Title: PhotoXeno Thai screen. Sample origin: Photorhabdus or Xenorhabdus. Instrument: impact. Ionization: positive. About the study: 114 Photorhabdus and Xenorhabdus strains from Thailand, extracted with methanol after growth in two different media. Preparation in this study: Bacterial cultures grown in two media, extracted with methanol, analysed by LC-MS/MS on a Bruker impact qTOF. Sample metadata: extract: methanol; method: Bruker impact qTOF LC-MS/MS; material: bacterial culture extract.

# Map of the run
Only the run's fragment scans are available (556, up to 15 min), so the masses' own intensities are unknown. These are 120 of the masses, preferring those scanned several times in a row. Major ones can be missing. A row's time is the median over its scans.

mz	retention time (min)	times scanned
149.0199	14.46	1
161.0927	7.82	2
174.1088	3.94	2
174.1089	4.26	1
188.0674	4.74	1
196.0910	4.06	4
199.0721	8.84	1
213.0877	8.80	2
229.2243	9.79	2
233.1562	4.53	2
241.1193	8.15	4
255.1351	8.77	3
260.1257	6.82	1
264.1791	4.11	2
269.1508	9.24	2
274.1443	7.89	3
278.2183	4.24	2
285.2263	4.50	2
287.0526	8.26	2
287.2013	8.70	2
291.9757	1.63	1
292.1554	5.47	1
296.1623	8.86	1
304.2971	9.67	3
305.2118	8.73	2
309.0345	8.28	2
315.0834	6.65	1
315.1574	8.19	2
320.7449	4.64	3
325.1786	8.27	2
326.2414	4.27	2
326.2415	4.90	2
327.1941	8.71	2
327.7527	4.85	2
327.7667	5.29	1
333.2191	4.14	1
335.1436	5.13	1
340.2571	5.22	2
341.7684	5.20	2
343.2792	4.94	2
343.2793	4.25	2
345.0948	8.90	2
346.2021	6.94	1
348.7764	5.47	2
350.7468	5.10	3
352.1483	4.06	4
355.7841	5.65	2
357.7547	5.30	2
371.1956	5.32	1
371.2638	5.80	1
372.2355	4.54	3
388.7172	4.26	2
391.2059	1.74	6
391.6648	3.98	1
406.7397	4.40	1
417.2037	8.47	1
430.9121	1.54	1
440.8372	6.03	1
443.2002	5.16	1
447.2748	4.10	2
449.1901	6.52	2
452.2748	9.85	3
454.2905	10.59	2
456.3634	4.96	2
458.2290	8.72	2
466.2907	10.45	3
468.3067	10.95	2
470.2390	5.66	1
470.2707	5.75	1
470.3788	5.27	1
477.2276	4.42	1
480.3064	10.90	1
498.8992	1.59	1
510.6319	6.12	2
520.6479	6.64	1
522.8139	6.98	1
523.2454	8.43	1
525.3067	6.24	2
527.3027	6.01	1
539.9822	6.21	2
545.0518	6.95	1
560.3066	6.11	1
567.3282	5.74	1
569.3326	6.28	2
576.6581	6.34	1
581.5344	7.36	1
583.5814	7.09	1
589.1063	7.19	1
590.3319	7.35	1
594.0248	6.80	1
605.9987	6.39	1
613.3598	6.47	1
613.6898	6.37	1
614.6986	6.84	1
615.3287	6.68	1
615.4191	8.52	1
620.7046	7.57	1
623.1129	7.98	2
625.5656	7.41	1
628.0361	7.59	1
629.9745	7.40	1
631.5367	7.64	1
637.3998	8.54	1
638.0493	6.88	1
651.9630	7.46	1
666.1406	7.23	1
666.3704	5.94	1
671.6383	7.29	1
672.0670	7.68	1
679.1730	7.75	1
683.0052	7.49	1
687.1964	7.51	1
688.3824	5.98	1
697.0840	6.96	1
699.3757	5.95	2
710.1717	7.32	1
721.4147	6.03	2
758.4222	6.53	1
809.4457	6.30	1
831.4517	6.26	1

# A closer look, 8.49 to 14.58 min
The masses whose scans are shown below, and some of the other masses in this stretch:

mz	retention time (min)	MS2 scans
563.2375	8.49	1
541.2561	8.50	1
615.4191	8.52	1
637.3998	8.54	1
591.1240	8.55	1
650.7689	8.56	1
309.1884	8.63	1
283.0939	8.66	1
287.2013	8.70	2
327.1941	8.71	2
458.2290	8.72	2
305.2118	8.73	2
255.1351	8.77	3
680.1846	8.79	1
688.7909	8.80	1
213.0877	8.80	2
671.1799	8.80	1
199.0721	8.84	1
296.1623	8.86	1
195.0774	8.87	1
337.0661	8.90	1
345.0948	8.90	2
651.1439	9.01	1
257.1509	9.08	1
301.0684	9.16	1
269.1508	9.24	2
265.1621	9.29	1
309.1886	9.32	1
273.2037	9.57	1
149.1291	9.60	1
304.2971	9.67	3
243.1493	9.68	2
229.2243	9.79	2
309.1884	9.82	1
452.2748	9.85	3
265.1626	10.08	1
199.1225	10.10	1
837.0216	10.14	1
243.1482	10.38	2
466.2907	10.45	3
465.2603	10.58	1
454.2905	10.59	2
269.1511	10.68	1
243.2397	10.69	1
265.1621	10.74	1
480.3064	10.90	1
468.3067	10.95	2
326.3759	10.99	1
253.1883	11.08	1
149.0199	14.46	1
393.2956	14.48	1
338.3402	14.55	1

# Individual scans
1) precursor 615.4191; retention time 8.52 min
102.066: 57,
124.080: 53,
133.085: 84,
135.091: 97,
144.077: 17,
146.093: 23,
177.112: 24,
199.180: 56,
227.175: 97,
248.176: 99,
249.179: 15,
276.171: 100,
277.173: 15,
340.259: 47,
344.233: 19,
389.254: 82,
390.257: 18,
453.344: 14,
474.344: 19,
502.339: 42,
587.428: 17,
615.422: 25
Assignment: Likely GameXPeptide F, CC(C)CC1NC(=O)C(Cc2ccc(N)cc2)NC(=O)C(CC(C)C)NC(=O)C(CC(C)C)NC(=O)C(CC(C)C)NC1=O or a close isomer (C33H54N6O5, [M+H]+). (p = 0.70).
Fragment ions:
615.422 precursor
587.428 C32H55N6O4+ loss of CO
389.254 C21H33N4O3+
344.233 C20H30N3O2+
248.176 C14H22N3O+
227.175 C12H23N2O2+
199.180 C11H23N2O+
135.091 C8H11N2+
102.066 C3H8N3O+

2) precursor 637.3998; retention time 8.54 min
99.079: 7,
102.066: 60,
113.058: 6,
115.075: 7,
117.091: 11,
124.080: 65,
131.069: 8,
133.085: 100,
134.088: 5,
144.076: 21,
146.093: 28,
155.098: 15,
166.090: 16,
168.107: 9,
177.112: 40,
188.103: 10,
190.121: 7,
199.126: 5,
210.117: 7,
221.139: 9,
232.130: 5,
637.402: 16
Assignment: Elutes with scan 1, and the two masses fit one molecule, C33H54N6O5, as [M+H]+ there and [M+Na]+ here. Tentatively GameXPeptide F, CC(C)CC1NC(=O)C(Cc2ccc(N)cc2)NC(=O)C(CC(C)C)NC(=O)C(CC(C)C)NC(=O)C(CC(C)C)NC1=O or a related isomer (C33H54N6O5, [M+Na]+). (p = 0.68). Likely class: Carboxylic acids and derivatives. This ion alone may not settle the call.
Fragment ions:
637.402 precursor
210.117 C5H16N5O4+
117.091 C6H13O2+
115.075 C6H11O2+
102.066 C3H8N3O+
99.079 C6H11O+

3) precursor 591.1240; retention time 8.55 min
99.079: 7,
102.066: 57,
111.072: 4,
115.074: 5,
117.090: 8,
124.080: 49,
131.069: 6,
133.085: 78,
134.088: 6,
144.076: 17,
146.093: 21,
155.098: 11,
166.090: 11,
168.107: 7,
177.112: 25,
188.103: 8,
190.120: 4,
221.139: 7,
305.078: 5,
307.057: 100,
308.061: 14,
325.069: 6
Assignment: Ion formula C32H24NaO10+; adduct and structure open.

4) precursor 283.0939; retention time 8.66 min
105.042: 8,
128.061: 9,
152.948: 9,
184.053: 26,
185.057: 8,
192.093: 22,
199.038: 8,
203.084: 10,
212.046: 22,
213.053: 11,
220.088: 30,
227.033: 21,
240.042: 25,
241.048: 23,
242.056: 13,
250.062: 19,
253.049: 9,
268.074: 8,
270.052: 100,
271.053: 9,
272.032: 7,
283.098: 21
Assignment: Losses from the precursor: C3H6 to 241.048, C4H8 to 227.033.

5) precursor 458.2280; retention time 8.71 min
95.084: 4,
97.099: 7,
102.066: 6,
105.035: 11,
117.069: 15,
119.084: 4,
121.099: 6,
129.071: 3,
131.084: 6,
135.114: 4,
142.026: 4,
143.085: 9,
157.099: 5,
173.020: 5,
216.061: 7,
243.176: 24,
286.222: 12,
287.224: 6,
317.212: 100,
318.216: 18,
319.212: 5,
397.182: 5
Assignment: Level 3: LPE 17:5 | C22H36NO7P | [M+H]+.
Fragment ions:
317.212 C20H29O3+
216.061 C5H15NO6P+
173.020 C3H10O6P+
157.099 C12H13+
143.085 C11H11+
135.114 C10H15+
121.099 C9H13+
117.069 C9H9+
105.035 C7H5O+
97.099 C7H13+
95.084 C7H11+

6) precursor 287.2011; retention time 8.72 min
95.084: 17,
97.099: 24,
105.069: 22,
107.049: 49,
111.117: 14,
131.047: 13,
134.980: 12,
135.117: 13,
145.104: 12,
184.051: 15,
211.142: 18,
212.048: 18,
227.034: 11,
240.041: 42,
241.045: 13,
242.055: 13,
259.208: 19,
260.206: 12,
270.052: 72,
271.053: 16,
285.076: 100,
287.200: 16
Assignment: Losses from the precursor: CO to 259.208. Fragments with one fitting formula: 135.117 C10H15+, 111.117 C8H15+, 97.099 C7H13+.

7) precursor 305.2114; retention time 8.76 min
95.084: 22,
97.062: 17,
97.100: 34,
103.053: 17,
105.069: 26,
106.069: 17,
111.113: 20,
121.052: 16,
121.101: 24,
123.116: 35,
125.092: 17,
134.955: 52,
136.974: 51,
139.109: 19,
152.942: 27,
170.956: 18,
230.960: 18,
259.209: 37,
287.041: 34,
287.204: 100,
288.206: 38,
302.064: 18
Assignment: Tentative composition C19H29O3+. This scan alone may not settle the call. Much of the strong signal is not assigned to this ion.

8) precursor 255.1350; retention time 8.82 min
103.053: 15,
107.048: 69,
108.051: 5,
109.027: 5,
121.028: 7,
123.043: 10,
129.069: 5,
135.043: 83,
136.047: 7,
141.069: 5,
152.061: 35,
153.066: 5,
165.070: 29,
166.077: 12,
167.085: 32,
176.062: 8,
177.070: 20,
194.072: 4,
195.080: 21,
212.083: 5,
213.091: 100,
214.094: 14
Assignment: Likely calcium adduct ion: CaC14H24Na+. (p = 0.52)

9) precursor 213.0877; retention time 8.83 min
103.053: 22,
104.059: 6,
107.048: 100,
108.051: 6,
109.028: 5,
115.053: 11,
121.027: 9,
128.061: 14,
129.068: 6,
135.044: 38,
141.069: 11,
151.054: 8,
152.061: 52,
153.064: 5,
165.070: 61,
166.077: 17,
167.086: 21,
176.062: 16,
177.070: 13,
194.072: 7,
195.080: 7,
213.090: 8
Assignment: Ion formula C14H13O2+; adduct and structure open. (p = 0.92).
Fragment ions:
213.090 precursor
195.080 C14H11O+ loss of H2O
177.070 C14H9+ loss of 2 H2O
167.086 C13H11+ loss of CH2O2
165.070 C13H9+ loss of CH4O2
151.054 C12H7+ loss of C2H6O2
141.069 C11H9+ loss of C3H4O2
135.044 C8H7O2+ loss of C6H6
129.068 C10H9+ loss of C4H4O2
121.027 C7H5O2+ loss of C7H8
115.053 C9H7+ loss of C5H6O2
109.028 C6H5O2+
107.048 C7H7O+
103.053 C8H7+

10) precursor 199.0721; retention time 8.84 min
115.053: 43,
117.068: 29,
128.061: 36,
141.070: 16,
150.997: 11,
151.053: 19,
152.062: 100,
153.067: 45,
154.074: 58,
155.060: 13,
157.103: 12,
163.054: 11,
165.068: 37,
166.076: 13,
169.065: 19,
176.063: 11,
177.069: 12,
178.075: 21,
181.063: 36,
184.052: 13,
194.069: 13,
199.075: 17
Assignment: Tentative composition C13H11O2+. (p = 0.87).
Fragment ions:
199.075 precursor
181.063 C13H9O+ loss of H2O
169.065 C12H9O+ loss of CH2O
163.054 C13H7+ loss of 2 H2O
151.053 C12H7+ loss of CH4O2
141.070 C11H9+ loss of C2H2O2
117.068 C9H9+ loss of C4H2O2
115.053 C9H7+ loss of C4H4O2

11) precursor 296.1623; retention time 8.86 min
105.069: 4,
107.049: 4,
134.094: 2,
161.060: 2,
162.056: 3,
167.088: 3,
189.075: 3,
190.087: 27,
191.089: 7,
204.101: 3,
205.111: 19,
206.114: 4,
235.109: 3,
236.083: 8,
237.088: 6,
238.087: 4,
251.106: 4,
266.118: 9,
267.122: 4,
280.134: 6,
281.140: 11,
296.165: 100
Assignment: Likely calcium adduct ion: CaC15H28O3+. This scan alone may not settle the call. (p = 0.55)

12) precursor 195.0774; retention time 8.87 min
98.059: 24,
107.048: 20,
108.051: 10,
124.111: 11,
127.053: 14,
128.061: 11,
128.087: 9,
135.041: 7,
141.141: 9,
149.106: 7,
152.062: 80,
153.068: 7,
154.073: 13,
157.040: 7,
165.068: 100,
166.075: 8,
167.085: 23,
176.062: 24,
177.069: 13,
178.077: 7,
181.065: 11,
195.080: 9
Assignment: Tentative composition C14H11O+. (p = 0.86).
Fragment ions:
195.080 precursor
181.065 C13H9O+ loss of CH2
177.069 C14H9+ loss of H2O
167.085 C13H11+ loss of CO
165.068 C13H9+ loss of CH2O
127.053 C10H7+ loss of C4H4O
107.048 C7H7O+ loss of C7H4
Chance of each structure for C14H10O [M+H]+:
Anthrone, O=C1c2ccccc2Cc2ccccc21 (7%)
Anthrol, Oc1cccc2cc3ccccc3cc12 (4%)
9-anthrol, Oc1c2ccccc2cc2ccccc12 (3%)
not listed (86%)

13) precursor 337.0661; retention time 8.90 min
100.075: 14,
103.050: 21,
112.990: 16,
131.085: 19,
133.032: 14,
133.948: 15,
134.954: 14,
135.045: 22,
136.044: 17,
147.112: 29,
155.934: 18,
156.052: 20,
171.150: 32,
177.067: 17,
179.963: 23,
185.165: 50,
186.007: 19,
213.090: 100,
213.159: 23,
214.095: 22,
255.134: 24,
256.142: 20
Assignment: Tentative composition C17H14NaO6+. This ion alone may not settle the call. Much of the strong signal is not assigned to this ion.

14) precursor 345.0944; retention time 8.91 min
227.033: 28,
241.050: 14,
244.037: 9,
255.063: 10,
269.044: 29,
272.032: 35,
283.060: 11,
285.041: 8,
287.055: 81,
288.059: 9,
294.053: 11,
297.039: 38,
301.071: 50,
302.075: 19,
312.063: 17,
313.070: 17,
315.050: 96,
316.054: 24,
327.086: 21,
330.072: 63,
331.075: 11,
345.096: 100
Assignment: Ion C18H17O7+, likely [M+H]+ of C18H16O7; structure open. (p = 0.99).
Fragment ions:
345.096 precursor
327.086 C18H15O6+ loss of H2O
315.050 C16H11O7+ loss of C2H6
313.070 C17H13O6+ loss of CH4O
301.071 C16H13O6+ loss of C2H4O
297.039 C16H9O6+
287.055 C15H11O6+ loss of C3H6O
285.041 C15H9O6+ loss of C3H8O
283.060 C16H11O5+ loss of C2H6O2
269.044 C15H9O5+ loss of C3H8O2
255.063 C15H11O4+ loss of C3H6O3
241.050 C14H9O4+
227.033 C13H7O4+

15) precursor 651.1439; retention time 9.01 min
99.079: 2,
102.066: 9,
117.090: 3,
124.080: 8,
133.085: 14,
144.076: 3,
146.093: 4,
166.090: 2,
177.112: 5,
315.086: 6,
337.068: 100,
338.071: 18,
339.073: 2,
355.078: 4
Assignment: Tentative composition C34H28NaO12+. (p = 0.83).
Fragment ions:
315.086 C17H15O6+

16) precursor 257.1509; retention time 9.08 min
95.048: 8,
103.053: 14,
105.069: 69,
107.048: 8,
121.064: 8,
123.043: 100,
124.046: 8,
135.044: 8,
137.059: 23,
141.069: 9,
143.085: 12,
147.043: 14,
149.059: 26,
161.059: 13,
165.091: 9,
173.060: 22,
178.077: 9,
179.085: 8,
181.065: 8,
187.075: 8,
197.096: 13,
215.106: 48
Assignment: Tentative composition C12H21N2O4+. This spectrum alone may not be enough to confirm it. (p = 0.59).
Fragment ions:
165.091 C10H13O2+ loss of C2H8N2O2
161.059 C10H9O2+
149.059 C9H9O2+
147.043 C9H7O2+
143.085 C11H11+
141.069 C11H9+
137.059 C8H9O2+
135.044 C8H7O2+
123.043 C7H7O2+
121.064 C8H9O+
107.048 C7H7O+
105.069 C8H9+
103.053 C8H7+
95.048 C6H7O+
Chance of each structure for C12H20N2O4 [M+H]+:
CC(=O)NC(C(=O)N1CCCC1C(=O)O)C(C)C (15%)
not listed (85%)

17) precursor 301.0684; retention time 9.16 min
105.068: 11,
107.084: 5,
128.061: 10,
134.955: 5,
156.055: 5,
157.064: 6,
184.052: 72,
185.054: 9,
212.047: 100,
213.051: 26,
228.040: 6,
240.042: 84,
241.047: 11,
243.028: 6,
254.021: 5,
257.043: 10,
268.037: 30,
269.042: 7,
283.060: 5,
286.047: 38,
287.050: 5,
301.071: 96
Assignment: Ion formula C16H13O6+; adduct and structure open. (p = 0.91).
Fragment ions:
301.071 precursor
283.060 C16H11O5+ loss of H2O
257.043 C14H9O5+ loss of C2H4O
243.028 C13H7O5+ loss of C3H6O
157.064 C11H9O+
105.068 C8H9+

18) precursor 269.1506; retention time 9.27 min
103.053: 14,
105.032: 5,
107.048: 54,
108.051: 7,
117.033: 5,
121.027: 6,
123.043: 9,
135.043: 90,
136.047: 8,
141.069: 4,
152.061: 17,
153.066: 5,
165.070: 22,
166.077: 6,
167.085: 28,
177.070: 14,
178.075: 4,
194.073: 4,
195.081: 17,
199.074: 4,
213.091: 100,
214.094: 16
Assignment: Tentative composition C18H21O2+. This scan alone may not settle the call. (p = 0.67).
Fragment ions:
213.091 C14H13O2+ loss of C4H8
199.074 C13H11O2+ loss of C5H10
195.081 C14H11O+ loss of C4H10O
167.085 C13H11+
165.070 C13H9+
135.043 C8H7O2+
123.043 C7H7O2+
121.027 C7H5O2+
117.033 C8H5O+
107.048 C7H7O+
105.032 C7H5O+
103.053 C8H7+

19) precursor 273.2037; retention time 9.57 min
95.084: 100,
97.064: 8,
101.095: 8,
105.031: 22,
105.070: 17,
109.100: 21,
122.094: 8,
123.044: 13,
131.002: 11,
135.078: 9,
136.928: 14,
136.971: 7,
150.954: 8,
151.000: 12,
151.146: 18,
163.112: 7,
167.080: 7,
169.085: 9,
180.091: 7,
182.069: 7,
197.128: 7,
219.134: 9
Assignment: Tentative composition C15H29O4+. (p = 0.61).
Fragment ions:
151.146 C11H19+
135.078 C9H11O+
123.044 C7H7O2+
109.100 C8H13+
105.070 C8H9+
105.031 C7H5O+
101.095 C6H13O+
97.064 C6H9O+
95.084 C7H11+

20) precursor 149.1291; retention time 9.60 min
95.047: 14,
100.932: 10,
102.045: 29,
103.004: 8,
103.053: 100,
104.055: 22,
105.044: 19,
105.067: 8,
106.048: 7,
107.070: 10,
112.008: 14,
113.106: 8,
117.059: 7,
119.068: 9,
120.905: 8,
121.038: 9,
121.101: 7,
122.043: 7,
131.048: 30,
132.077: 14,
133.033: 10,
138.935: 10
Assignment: Unknown.

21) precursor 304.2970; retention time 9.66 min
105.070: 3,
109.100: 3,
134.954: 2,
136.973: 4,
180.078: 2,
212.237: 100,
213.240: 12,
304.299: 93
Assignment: Tentative composition C21H38N+. (p = 0.89).
Fragment ions:
304.299 precursor
212.237 C14H30N+ loss of C7H8

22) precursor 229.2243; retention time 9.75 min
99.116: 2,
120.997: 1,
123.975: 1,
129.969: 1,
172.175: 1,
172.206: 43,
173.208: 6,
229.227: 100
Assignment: Candidate ion formulas, none certain: C13H29N2O+, score 0.09.

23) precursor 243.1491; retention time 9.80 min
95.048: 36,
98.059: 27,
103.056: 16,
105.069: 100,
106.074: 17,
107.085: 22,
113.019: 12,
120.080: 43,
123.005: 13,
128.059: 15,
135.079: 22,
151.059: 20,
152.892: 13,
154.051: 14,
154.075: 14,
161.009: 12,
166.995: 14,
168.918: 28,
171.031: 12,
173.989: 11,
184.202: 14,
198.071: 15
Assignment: Candidate ion formulas, none certain: C15H19N2O+, score 0.37.

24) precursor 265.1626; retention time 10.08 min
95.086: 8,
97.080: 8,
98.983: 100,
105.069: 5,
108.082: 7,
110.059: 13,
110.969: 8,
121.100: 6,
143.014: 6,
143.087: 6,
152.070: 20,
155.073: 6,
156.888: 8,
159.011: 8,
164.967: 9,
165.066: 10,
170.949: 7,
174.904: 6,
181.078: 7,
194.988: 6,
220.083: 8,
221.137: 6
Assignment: Fragments with one fitting formula: 108.082 C7H10N+, 95.086 C7H11+.

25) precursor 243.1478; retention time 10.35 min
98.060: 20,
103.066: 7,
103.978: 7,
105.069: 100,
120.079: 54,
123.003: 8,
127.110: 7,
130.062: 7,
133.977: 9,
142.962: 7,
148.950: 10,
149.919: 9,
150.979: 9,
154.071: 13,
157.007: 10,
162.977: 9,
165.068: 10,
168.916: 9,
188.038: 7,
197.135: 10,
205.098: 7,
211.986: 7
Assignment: Candidate ion formulas, none certain: C15H19N2O+, score 0.28.

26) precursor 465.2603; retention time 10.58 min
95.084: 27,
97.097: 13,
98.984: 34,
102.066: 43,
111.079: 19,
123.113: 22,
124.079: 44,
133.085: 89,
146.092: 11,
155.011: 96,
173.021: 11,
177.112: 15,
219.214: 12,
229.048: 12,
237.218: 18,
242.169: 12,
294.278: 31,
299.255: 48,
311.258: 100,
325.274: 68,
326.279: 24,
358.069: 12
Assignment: Tentative composition C22H42O8P+. (p = 0.84). Likely class: Glycerophospholipids. This scan alone may not settle the call.
Fragment ions:
325.274 C20H37O3+
311.258 C19H35O3+
299.255 C18H35O3+
237.218 C16H29O+
111.079 C7H11O+
98.984 H4O4P+
95.084 C7H11+

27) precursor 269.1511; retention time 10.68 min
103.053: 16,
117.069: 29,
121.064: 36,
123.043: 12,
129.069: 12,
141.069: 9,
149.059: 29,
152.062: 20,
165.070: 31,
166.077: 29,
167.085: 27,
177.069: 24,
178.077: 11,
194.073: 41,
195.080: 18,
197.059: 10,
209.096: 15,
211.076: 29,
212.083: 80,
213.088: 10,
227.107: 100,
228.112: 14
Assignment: Best formula C18H20O2 as [M+H]+; not identified further.
Fragment ions:
227.107 C15H15O2+ loss of C3H6
211.076 C14H11O2+ loss of C4H10
209.096 C15H13O+ loss of C3H8O
197.059 C13H9O2+ loss of C5H12
195.080 C14H11O+ loss of C4H10O
167.085 C13H11+
165.070 C13H9+
149.059 C9H9O2+
141.069 C11H9+
129.069 C10H9+
123.043 C7H7O2+
121.064 C8H9O+
117.069 C9H9+
103.053 C8H7+

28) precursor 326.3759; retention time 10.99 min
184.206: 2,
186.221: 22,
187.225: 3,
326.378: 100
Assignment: Didecyl-dimethylammonium, CCCCCCCCCC[N+](C)(C)CCCCCCCCCC or a close isomer (C22H48N, [M]+). (p = 0.96).
Fragment ions:
326.378 precursor
186.221 C12H28N+
184.206 C12H26N+

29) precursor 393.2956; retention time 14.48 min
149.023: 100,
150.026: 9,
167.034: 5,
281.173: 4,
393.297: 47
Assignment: Ion C22H42NaO4+, likely [M+Na]+ of C22H42O4; structure open.

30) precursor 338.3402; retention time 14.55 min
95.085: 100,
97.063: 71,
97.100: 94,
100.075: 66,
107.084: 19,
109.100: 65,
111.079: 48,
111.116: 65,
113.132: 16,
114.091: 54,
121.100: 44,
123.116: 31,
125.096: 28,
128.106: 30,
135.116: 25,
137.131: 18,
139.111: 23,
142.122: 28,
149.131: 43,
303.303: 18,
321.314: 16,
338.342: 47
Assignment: Ion C22H44NO+, likely [M+H]+ of C22H43NO; structure open. (p = 0.97). Likely class: Fatty Acyls.
Fragment ions:
338.342 precursor
321.314 C22H41O+ loss of NH3
303.303 C22H39+ loss of H2O + NH3
149.131 C11H17+
142.122 C8H16NO+
139.111 C9H15O+
137.131 C10H17+
135.116 C10H15+
128.106 C7H14NO+
125.096 C8H13O+
123.116 C9H15+
121.100 C9H13+
114.091 C6H12NO+
113.132 C8H17+
111.116 C8H15+
111.079 C7H11O+
109.100 C8H13+
107.084 C8H11+
100.075 C5H10NO+
97.100 C7H13+
97.063 C6H9O+
95.085 C7H11+

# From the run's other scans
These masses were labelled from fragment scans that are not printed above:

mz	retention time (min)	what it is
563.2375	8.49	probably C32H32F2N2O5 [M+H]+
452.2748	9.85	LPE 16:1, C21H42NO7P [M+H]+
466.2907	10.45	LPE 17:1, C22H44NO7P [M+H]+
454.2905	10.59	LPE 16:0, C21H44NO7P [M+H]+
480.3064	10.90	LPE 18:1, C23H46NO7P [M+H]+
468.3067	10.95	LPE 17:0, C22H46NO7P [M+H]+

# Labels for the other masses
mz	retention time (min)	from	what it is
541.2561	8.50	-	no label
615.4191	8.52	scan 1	likely GameXPeptide F or an isomer, C33H54N6O5 [M+H]+
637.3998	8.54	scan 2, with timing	probably [M+Na]+ of the molecule that gives 615.4191 (likely GameXPeptide F or an isomer)
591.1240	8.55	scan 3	probably C32H24NaO10+
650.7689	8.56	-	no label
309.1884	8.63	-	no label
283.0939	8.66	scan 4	no label
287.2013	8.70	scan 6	no label
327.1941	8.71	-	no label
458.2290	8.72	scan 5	LPE 17:5, C22H36NO7P [M+H]+
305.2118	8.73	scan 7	tentatively C19H29O3+ (the spectrum may be mixed)
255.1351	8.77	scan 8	probably a calcium adduct ion
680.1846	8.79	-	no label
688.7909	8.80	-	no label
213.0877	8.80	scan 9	C14H13O2+
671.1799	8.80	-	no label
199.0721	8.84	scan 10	tentatively C13H11O2+
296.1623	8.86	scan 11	probably a calcium adduct ion
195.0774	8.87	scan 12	tentatively C14H11O+
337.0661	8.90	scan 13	tentatively C17H14NaO6+ (the spectrum may be mixed)
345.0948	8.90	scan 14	probably C18H16O7 [M+H]+
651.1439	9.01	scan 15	tentatively C34H28NaO12+
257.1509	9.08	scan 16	tentatively C12H21N2O4+
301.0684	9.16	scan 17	C16H13O6+
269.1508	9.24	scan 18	tentatively C18H21O2+
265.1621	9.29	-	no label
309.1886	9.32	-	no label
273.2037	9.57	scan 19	tentatively C15H29O4+
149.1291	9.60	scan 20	no label
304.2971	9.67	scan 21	tentatively C21H38N+
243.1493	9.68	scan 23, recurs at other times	no label (perhaps background, or a peak's tail)
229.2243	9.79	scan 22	no label
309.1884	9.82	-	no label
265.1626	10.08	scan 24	no label
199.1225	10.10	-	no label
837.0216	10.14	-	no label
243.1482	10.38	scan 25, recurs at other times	no label (perhaps background, or a peak's tail)
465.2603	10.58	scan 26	tentatively C22H42O8P+
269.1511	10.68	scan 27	probably C18H20O2 [M+H]+
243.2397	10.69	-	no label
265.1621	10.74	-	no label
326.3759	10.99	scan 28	Didecyl-dimethylammonium or an isomer, C22H48N [M]+, usually a lab contaminant
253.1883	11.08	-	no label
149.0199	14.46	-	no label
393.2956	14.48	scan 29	probably C22H42O4 [M+Na]+
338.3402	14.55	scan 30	probably C22H43NO [M+H]+

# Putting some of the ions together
- At 8.52 min, 2 masses probably come from one molecule, likely GameXPeptide F or an isomer (C33H54N6O5): 615.4191 [M+H]+ and 637.3998 [M+Na]+.